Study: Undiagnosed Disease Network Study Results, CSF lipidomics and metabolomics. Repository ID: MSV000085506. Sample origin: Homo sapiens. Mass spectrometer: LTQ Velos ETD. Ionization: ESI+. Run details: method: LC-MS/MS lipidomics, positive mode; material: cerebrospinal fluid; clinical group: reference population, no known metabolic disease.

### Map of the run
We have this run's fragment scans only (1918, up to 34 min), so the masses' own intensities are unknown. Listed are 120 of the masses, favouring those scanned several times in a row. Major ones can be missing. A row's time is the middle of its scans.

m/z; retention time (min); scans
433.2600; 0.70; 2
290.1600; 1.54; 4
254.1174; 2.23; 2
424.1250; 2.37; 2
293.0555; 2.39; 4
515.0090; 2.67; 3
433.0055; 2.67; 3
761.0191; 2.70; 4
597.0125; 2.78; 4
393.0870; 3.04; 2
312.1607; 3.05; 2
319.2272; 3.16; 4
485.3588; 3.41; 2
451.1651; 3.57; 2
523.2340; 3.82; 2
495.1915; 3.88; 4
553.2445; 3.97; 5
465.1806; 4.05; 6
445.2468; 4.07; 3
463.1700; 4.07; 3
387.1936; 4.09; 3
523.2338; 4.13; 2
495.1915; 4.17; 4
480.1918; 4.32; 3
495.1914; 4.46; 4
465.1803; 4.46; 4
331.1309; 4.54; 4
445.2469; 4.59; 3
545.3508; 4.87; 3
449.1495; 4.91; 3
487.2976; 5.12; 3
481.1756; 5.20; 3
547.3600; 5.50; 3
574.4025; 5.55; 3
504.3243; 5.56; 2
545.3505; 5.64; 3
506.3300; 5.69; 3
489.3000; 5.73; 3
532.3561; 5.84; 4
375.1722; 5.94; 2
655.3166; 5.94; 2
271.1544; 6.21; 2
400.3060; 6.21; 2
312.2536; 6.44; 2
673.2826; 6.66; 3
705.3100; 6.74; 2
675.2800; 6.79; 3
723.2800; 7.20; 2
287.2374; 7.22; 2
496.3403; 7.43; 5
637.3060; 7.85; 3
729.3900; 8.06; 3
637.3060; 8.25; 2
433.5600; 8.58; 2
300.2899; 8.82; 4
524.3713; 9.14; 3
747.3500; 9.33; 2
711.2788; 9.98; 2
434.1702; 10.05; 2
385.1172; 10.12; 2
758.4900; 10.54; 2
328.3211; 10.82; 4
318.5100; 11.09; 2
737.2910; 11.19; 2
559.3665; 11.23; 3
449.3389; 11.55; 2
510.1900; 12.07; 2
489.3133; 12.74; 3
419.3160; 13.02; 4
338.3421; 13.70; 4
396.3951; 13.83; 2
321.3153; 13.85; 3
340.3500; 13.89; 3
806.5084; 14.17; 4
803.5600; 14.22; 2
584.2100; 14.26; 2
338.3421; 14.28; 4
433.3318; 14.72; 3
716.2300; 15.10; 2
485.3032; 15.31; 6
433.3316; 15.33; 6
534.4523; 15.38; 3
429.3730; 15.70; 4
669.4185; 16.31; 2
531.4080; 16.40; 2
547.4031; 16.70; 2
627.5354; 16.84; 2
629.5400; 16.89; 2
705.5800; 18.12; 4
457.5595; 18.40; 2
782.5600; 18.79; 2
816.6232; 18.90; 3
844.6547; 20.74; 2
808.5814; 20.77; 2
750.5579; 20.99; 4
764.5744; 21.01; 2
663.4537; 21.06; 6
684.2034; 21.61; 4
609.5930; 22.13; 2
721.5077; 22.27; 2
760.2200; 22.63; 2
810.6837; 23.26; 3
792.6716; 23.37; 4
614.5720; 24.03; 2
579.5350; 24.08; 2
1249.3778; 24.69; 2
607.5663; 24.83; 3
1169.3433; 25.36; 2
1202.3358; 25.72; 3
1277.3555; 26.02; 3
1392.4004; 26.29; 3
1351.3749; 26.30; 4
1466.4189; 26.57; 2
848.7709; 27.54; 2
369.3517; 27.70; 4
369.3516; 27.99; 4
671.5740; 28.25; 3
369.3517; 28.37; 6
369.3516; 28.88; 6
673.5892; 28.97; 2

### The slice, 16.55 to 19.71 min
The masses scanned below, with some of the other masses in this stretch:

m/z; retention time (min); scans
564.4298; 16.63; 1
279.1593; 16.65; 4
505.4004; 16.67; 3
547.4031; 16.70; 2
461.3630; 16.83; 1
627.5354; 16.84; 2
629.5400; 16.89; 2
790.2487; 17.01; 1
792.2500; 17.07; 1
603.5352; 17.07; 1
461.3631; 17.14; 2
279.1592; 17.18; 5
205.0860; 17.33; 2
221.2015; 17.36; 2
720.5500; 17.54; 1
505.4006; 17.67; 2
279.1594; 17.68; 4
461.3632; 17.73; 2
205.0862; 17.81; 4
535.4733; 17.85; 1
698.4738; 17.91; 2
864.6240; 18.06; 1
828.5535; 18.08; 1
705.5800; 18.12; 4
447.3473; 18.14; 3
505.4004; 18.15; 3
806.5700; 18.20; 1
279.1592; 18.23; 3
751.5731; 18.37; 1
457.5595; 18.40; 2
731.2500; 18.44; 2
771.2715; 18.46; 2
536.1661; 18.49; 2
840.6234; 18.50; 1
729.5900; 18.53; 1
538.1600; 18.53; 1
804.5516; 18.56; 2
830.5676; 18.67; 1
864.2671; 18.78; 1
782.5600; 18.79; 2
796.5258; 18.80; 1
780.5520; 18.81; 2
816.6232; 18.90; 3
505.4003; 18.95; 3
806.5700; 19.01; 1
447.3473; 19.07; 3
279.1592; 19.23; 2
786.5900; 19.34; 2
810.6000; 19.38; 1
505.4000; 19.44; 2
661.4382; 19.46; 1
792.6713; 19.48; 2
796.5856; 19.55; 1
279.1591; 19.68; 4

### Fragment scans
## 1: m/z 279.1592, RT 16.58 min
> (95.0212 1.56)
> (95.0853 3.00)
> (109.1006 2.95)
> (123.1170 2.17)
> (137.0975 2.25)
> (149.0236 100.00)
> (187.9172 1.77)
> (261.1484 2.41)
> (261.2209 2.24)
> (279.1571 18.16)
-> Tentatively Dibutyl phthalate, CCCCOC(=O)c1ccccc1C(=O)OCCCC or a related isomer (C16H22O4, [M+H]+). Likely class: Benzene and substituted derivatives.
Assigned peaks:
  149.0236 C8H5O3+
  279.1571 precursor

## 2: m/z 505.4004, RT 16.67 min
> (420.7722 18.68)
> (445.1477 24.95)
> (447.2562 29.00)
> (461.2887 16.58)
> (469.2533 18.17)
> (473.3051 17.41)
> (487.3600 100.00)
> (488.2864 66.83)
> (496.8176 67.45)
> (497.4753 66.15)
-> Tentative composition C30H53N2O4+. A better scan would help confirm this. Some main peaks are unassigned, so the spectrum may be mixed.

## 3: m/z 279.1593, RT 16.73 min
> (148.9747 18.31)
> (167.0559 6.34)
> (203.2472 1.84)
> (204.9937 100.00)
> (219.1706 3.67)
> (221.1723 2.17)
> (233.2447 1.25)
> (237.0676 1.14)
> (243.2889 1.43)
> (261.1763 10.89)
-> Composition C16H23O4+; not identified further. A better scan would help confirm this. Some main peaks are unassigned, so the spectrum may be mixed.

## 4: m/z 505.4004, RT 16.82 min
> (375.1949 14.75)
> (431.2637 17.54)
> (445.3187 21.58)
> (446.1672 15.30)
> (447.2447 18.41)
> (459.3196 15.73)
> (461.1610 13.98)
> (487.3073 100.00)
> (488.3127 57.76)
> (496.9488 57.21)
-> Tentative composition C30H53N2O4+. A better scan would help confirm this.

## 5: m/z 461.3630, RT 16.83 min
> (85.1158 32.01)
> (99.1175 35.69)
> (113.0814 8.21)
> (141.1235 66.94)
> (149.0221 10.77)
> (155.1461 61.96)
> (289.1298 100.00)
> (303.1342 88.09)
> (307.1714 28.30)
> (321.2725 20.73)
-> Tentative composition C29H49O4+. A better scan would help confirm this. Some main peaks are unassigned, so the spectrum may be mixed.

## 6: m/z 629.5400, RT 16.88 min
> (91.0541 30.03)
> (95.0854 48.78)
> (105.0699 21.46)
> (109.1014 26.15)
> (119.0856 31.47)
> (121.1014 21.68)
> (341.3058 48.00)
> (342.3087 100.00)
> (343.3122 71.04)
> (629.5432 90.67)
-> Fragments with one fitting formula: 121.1014 C9H13+, 119.0856 C9H11+, 109.1014 C8H13+, 105.0699 C8H9+, 95.0854 C7H11+, 91.0541 C7H7+. Formula: undetermined. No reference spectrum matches.

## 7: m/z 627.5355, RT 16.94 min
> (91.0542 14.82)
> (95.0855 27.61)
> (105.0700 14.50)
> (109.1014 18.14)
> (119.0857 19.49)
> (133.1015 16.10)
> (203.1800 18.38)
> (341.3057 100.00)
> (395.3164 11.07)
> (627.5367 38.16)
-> Tentative composition C41H71O4+.
Assigned peaks:
  91.0542 C7H7+
  95.0855 C7H11+
  105.0700 C8H9+
  109.1014 C8H13+
  119.0857 C9H11+
  133.1015 C10H13+
  203.1800 C15H23+
  341.3057 C21H41O3+
  395.3164 C24H43O4+
  627.5367 precursor

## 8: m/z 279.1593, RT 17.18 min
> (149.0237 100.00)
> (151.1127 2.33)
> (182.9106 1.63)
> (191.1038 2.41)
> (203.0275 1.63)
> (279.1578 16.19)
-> Tentatively Dibutyl phthalate, CCCCOC(=O)c1ccccc1C(=O)OCCCC or a related isomer (C16H22O4, [M+H]+). Likely class: Benzene and substituted derivatives.
Assigned peaks:
  149.0237 C8H5O3+
  279.1578 precursor
Ranked candidates for C16H22O4 [M+H]+:
  0.36 Dibutyl phthalate, CCCCOC(=O)c1ccccc1C(=O)OCCCC
  0.05 Octyl hydrogen phthalate, CCCCCCCCOC(=O)c1ccccc1C(=O)O
  0.05 Diisobutyl phthalate, CC(C)COC(=O)c1ccccc1C(=O)OCC(C)C
  0.54 not listed

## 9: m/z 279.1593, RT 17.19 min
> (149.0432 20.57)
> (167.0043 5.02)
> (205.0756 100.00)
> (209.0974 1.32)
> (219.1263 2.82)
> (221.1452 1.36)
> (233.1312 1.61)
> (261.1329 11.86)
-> Composition C16H23O4+; not identified further. A better scan would help confirm this. Some main peaks are unassigned, so the spectrum may be mixed.

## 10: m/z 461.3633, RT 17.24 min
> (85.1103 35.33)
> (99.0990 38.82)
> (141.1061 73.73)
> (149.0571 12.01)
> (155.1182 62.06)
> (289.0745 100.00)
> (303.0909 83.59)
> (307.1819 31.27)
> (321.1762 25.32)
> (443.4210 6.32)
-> Tentative composition C29H49O4+. A better scan would help confirm this. Some main peaks are unassigned, so the spectrum may be mixed.

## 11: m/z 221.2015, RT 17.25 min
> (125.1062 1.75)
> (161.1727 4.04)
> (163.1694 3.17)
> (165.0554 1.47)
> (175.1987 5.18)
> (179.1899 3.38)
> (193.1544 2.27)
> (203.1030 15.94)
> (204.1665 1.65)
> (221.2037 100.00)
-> Losses from the precursor: C2H2O to 179.1899. Formula: undetermined. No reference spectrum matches.

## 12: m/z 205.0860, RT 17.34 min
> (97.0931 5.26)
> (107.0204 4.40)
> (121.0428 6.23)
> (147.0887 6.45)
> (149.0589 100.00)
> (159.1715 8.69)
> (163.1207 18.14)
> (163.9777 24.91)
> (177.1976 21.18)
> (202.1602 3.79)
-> Tentative composition C12H13O3+. A better scan would help confirm this.

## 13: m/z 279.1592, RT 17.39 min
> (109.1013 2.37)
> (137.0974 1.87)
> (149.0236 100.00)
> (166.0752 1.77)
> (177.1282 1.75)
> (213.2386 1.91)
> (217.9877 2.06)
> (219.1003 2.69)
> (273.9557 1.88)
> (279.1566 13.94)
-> Tentatively Dibutyl phthalate, CCCCOC(=O)c1ccccc1C(=O)OCCCC or a related isomer (C16H22O4, [M+H]+). Likely class: Benzene and substituted derivatives.
Assigned peaks:
  149.0236 C8H5O3+
  279.1566 precursor

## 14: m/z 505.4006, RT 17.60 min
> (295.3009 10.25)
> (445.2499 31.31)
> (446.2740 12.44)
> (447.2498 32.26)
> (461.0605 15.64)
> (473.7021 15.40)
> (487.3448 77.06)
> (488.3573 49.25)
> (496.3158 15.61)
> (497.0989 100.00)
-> Tentative composition C30H53N2O4+. A better scan would help confirm this.

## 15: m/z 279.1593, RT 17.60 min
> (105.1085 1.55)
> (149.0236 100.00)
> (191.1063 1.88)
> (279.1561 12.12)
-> Likely formula C16H22O4 ([M+H]+, ion C16H23O4+). Likely class: Benzene and substituted derivatives.
Assigned peaks:
  149.0236 C8H5O3+
Ranked candidates for C16H22O4 [M+H]+:
  0.30 Dibutyl phthalate, CCCCOC(=O)c1ccccc1C(=O)OCCCC
  0.05 Diisobutyl phthalate, CC(C)COC(=O)c1ccccc1C(=O)OCC(C)C
  0.05 Octyl hydrogen phthalate, CCCCCCCCOC(=O)c1ccccc1C(=O)O
  0.60 not listed

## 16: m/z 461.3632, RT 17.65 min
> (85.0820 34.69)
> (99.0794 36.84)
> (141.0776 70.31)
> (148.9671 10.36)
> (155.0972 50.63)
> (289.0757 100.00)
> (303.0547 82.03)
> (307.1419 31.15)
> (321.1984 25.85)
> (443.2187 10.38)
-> Composition C29H49O4+; not identified further. A better scan would help confirm this. Some main peaks are unassigned, so the spectrum may be mixed.

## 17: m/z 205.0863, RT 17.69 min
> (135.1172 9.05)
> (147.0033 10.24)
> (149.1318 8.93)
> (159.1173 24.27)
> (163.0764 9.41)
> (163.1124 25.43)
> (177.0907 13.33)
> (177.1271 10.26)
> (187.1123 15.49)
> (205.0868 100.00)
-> Tentative composition C12H13O3+. A better scan would help confirm this.

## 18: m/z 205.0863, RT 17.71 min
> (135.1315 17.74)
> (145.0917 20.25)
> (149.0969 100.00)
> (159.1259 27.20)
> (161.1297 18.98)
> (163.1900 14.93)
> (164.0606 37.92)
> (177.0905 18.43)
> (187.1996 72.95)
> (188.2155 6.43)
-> Tentative composition C12H13O3+.

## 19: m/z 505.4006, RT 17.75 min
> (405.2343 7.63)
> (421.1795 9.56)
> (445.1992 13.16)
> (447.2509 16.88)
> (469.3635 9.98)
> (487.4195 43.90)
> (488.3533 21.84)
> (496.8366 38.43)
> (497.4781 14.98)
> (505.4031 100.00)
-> Tentative composition C30H53N2O4+. A better scan would help confirm this.

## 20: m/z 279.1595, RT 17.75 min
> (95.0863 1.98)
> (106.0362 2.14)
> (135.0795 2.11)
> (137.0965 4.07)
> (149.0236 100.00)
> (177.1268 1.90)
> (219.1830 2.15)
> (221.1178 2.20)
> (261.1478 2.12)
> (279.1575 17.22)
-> Likely formula C16H22O4 ([M+H]+, ion C16H23O4+). Likely class: Benzene and substituted derivatives.
Assigned peaks:
  137.0965 C9H13O+
  149.0236 C8H5O3+
  279.1575 precursor

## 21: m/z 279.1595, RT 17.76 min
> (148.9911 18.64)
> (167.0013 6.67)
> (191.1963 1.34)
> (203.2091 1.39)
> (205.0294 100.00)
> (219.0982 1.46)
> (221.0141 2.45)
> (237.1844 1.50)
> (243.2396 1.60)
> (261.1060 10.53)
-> Composition C16H23O4+; not identified further. A better scan would help confirm this. Some main peaks are unassigned, so the spectrum may be mixed.

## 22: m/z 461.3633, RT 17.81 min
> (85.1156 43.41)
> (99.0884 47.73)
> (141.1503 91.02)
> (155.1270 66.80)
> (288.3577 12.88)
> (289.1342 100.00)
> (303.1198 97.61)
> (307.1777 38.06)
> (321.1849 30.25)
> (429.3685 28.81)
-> Composition C29H49O4+; not identified further. A better scan would help confirm this. Some main peaks are unassigned, so the spectrum may be mixed.

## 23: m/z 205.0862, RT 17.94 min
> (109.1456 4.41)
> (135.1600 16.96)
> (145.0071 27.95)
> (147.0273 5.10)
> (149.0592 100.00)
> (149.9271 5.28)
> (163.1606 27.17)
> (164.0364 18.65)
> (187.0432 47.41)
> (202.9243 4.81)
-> Tentative composition C12H13O3+.

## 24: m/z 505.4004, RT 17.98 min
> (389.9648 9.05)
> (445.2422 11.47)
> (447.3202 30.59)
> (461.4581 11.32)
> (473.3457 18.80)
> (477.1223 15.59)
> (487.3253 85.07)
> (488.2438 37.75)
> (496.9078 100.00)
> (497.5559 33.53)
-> Tentative composition C30H53N2O4+. A better scan would help confirm this.

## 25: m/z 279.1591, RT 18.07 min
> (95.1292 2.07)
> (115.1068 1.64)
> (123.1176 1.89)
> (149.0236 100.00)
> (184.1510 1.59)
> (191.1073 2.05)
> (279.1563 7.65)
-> Tentatively Dibutyl phthalate, CCCCOC(=O)c1ccccc1C(=O)OCCCC or a related isomer (C16H22O4, [M+H]+). Likely class: Benzene and substituted derivatives.
Assigned peaks:
  149.0236 C8H5O3+
  279.1563 precursor

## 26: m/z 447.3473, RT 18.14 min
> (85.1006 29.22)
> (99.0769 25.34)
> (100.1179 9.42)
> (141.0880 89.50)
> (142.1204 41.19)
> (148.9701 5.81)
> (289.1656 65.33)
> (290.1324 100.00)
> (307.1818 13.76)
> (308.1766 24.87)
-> Tentative composition C28H47O4+. Some main peaks are unassigned, so the spectrum may be mixed.

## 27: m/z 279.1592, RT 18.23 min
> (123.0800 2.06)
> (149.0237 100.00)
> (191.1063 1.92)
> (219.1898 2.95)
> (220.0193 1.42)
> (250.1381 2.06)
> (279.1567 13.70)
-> Tentatively Dibutyl phthalate, CCCCOC(=O)c1ccccc1C(=O)OCCCC or a related isomer (C16H22O4, [M+H]+). Likely class: Benzene and substituted derivatives.
Assigned peaks:
  149.0237 C8H5O3+
  279.1567 precursor

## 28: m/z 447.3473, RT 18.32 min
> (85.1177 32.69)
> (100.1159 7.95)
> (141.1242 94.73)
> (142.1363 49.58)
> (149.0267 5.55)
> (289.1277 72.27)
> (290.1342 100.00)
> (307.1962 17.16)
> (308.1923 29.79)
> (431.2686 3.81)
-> Tentative composition C28H47O4+. Some main peaks are unassigned, so the spectrum may be mixed.

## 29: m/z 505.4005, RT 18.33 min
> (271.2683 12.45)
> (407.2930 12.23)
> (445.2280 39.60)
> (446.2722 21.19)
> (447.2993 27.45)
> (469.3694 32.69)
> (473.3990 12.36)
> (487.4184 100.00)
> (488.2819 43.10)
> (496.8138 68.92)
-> Tentative composition C30H53N2O4+. A better scan would help confirm this.

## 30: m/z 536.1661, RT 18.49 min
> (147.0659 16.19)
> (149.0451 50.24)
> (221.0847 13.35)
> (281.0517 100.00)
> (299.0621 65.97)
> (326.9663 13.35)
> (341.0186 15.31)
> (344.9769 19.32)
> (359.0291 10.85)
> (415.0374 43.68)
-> Fragments with one fitting formula: 149.0451 C5H9O5+, 147.0659 C6H11O4+. Formula: undetermined. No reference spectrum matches.

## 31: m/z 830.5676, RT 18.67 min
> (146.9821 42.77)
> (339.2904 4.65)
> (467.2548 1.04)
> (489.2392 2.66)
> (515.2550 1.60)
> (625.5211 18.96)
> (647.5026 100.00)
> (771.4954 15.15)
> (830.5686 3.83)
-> Likely formula C46H82NO8P ([M+Na]+, ion C46H82NNaO8P+). Likely class: Glycerophospholipids.
Assigned peaks:
  146.9821 C2H5NaO4P+
  339.2904 C21H39O3+
  625.5211 C41H69O4+
  771.4954 C43H73NaO8P+ (loss of C3H9N)
  830.5686 precursor

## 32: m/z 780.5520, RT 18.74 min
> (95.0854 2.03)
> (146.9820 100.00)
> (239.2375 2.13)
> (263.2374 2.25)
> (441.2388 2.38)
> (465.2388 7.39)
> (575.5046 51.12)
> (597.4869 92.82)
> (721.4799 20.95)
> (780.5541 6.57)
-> Likely formula C42H80NO8P ([M+Na]+, ion C42H80NNaO8P+). Likely class: Glycerophospholipids.
Assigned peaks:
  146.9820 C2H5NaO4P+
  465.2388 C23H39NaO6P+
  575.5046 C37H67O4+
  721.4799 C39H71NaO8P+ (loss of C3H9N)
  780.5541 precursor

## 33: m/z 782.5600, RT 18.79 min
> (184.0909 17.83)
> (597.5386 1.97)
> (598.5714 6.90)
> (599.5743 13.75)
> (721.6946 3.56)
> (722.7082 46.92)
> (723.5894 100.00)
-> Tentative composition C42H80NNaO8P+. The selected precursor is its M+2 isotope peak.

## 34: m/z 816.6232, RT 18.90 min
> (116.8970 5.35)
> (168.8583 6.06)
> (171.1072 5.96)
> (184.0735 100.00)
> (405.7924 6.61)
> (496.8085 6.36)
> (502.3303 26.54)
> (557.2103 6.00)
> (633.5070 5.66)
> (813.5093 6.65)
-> A weak lead: SM 39:4;O4, C44H83N2O8P, [M+NH4]+.
Assigned peaks:
  184.0735 C5H15NO4P+
  502.3303 C26H49NO6P+

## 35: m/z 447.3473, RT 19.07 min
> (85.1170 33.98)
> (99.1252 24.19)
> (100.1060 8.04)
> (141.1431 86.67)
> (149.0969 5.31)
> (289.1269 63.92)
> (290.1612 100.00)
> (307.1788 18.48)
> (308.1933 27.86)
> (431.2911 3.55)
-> Tentative composition C28H47O4+. Some main peaks are unassigned, so the spectrum may be mixed.

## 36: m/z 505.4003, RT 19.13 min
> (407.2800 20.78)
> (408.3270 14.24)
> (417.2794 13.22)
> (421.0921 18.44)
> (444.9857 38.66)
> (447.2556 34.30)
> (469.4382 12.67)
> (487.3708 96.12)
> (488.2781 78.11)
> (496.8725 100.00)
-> Tentative composition C30H53N2O4+. A better scan would help confirm this.

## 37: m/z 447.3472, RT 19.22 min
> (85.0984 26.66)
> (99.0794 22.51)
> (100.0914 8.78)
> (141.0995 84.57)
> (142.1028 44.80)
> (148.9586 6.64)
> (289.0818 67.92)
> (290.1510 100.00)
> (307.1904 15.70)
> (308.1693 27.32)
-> Likely formula C28H46O4 ([M+H]+, ion C28H47O4+). Some main peaks are unassigned, so the spectrum may be mixed.

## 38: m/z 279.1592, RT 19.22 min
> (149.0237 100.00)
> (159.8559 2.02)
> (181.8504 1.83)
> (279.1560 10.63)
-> Likely formula C16H22O4 ([M+H]+, ion C16H23O4+). Likely class: Benzene and substituted derivatives.
Assigned peaks:
  149.0237 C8H5O3+
Ranked candidates for C16H22O4 [M+H]+:
  0.30 Dibutyl phthalate, CCCCOC(=O)c1ccccc1C(=O)OCCCC
  0.06 Diisobutyl phthalate, CC(C)COC(=O)c1ccccc1C(=O)OCC(C)C
  0.06 Octyl hydrogen phthalate, CCCCCCCCOC(=O)c1ccccc1C(=O)O
  0.58 not listed

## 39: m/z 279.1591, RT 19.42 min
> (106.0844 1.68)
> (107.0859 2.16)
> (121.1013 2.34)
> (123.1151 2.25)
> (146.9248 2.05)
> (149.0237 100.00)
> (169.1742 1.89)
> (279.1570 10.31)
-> Tentatively Dibutyl phthalate, CCCCOC(=O)c1ccccc1C(=O)OCCCC or a related isomer (C16H22O4, [M+H]+). Likely class: Benzene and substituted derivatives.
Assigned peaks:
  149.0237 C8H5O3+
  279.1570 precursor

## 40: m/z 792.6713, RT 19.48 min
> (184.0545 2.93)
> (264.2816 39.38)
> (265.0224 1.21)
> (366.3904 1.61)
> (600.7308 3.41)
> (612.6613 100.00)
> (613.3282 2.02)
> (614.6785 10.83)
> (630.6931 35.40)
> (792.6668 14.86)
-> Composition C48H90NO7+; not identified further. A better scan would help confirm this.

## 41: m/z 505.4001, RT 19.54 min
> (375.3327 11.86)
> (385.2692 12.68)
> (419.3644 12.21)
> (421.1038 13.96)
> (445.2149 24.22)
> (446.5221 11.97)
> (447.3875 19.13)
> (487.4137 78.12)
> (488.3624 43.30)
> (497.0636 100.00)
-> Tentative composition C30H53N2O4+. A better scan would help confirm this.

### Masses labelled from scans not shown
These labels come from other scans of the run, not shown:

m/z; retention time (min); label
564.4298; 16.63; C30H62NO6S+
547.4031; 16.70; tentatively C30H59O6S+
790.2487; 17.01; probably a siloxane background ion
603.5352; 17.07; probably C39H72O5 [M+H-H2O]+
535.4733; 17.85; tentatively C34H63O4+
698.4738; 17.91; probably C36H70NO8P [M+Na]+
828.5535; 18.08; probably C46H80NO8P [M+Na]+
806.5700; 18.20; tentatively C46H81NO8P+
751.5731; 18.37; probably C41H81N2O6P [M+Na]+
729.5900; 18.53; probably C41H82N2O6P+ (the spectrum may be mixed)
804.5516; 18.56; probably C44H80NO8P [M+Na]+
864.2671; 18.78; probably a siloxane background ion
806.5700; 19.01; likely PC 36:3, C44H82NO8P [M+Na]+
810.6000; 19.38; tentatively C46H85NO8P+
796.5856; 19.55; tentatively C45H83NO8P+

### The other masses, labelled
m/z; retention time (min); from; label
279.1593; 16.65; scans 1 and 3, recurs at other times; tentatively Dibutyl phthalate or an isomer, C16H22O4 [M+H]+, usually a lab contaminant (perhaps background, or a peak's tail)
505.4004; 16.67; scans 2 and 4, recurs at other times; tentatively C30H53N2O4+ (the spectrum may be mixed) (perhaps background, or a peak's tail)
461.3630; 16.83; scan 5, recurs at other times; tentatively C29H49O4+ (the spectrum may be mixed) (perhaps background, or a peak's tail)
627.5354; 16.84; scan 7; tentatively C41H71O4+
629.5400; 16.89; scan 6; no label
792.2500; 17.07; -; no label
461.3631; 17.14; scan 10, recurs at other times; tentatively C29H49O4+ (the spectrum may be mixed) (perhaps background, or a peak's tail)
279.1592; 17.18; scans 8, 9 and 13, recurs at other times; tentatively Dibutyl phthalate or an isomer, C16H22O4 [M+H]+, usually a lab contaminant (perhaps background, or a peak's tail)
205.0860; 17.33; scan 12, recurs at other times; tentatively C12H13O3+ (perhaps background, or a peak's tail)
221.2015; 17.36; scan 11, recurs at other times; no label (perhaps background, or a peak's tail)
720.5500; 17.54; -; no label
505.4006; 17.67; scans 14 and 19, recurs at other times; tentatively C30H53N2O4+ (perhaps background, or a peak's tail)
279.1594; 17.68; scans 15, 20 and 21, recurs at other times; probably C16H22O4 [M+H]+ (perhaps background, or a peak's tail)
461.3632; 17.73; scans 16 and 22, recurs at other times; probably C29H49O4+ (the spectrum may be mixed) (perhaps background, or a peak's tail)
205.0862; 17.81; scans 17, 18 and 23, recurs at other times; tentatively C12H13O3+ (perhaps background, or a peak's tail)
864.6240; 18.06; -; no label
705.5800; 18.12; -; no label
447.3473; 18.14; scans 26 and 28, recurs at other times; tentatively C28H47O4+ (the spectrum may be mixed) (perhaps background, or a peak's tail)
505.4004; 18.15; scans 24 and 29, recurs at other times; tentatively C30H53N2O4+ (perhaps background, or a peak's tail)
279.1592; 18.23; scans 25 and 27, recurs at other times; tentatively Dibutyl phthalate or an isomer, C16H22O4 [M+H]+, usually a lab contaminant (perhaps background, or a peak's tail)
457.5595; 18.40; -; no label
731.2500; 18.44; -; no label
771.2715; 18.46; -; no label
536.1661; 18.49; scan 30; no label
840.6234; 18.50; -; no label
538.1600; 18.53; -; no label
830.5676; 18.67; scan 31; probably C46H82NO8P [M+Na]+
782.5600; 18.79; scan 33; perhaps an isotope peak of C42H80NNaO8P+
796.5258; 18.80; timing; probably [M+K]+ of the molecule that gives 780.5520 (C42H80NO8P)
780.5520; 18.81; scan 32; probably C42H80NO8P [M+Na]+
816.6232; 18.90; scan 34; tentatively SM 39:4;O4, C44H83N2O8P [M+NH4]+
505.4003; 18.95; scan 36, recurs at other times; tentatively C30H53N2O4+ (perhaps background, or a peak's tail)
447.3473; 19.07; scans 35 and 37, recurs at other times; probably C28H46O4 [M+H]+ (the spectrum may be mixed) (perhaps background, or a peak's tail)
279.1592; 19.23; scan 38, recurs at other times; probably C16H22O4 [M+H]+ (perhaps background, or a peak's tail)
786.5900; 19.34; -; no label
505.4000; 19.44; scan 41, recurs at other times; tentatively C30H53N2O4+ (perhaps background, or a peak's tail)
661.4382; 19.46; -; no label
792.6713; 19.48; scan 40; probably C48H90NO7+
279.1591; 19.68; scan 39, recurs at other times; tentatively Dibutyl phthalate or an isomer, C16H22O4 [M+H]+, usually a lab contaminant (perhaps background, or a peak's tail)

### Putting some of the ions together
- At 18.81 min, 2 masses probably come from one molecule, C42H80NO8P: 780.5520 [M+Na]+ and 796.5258 [M+K]+.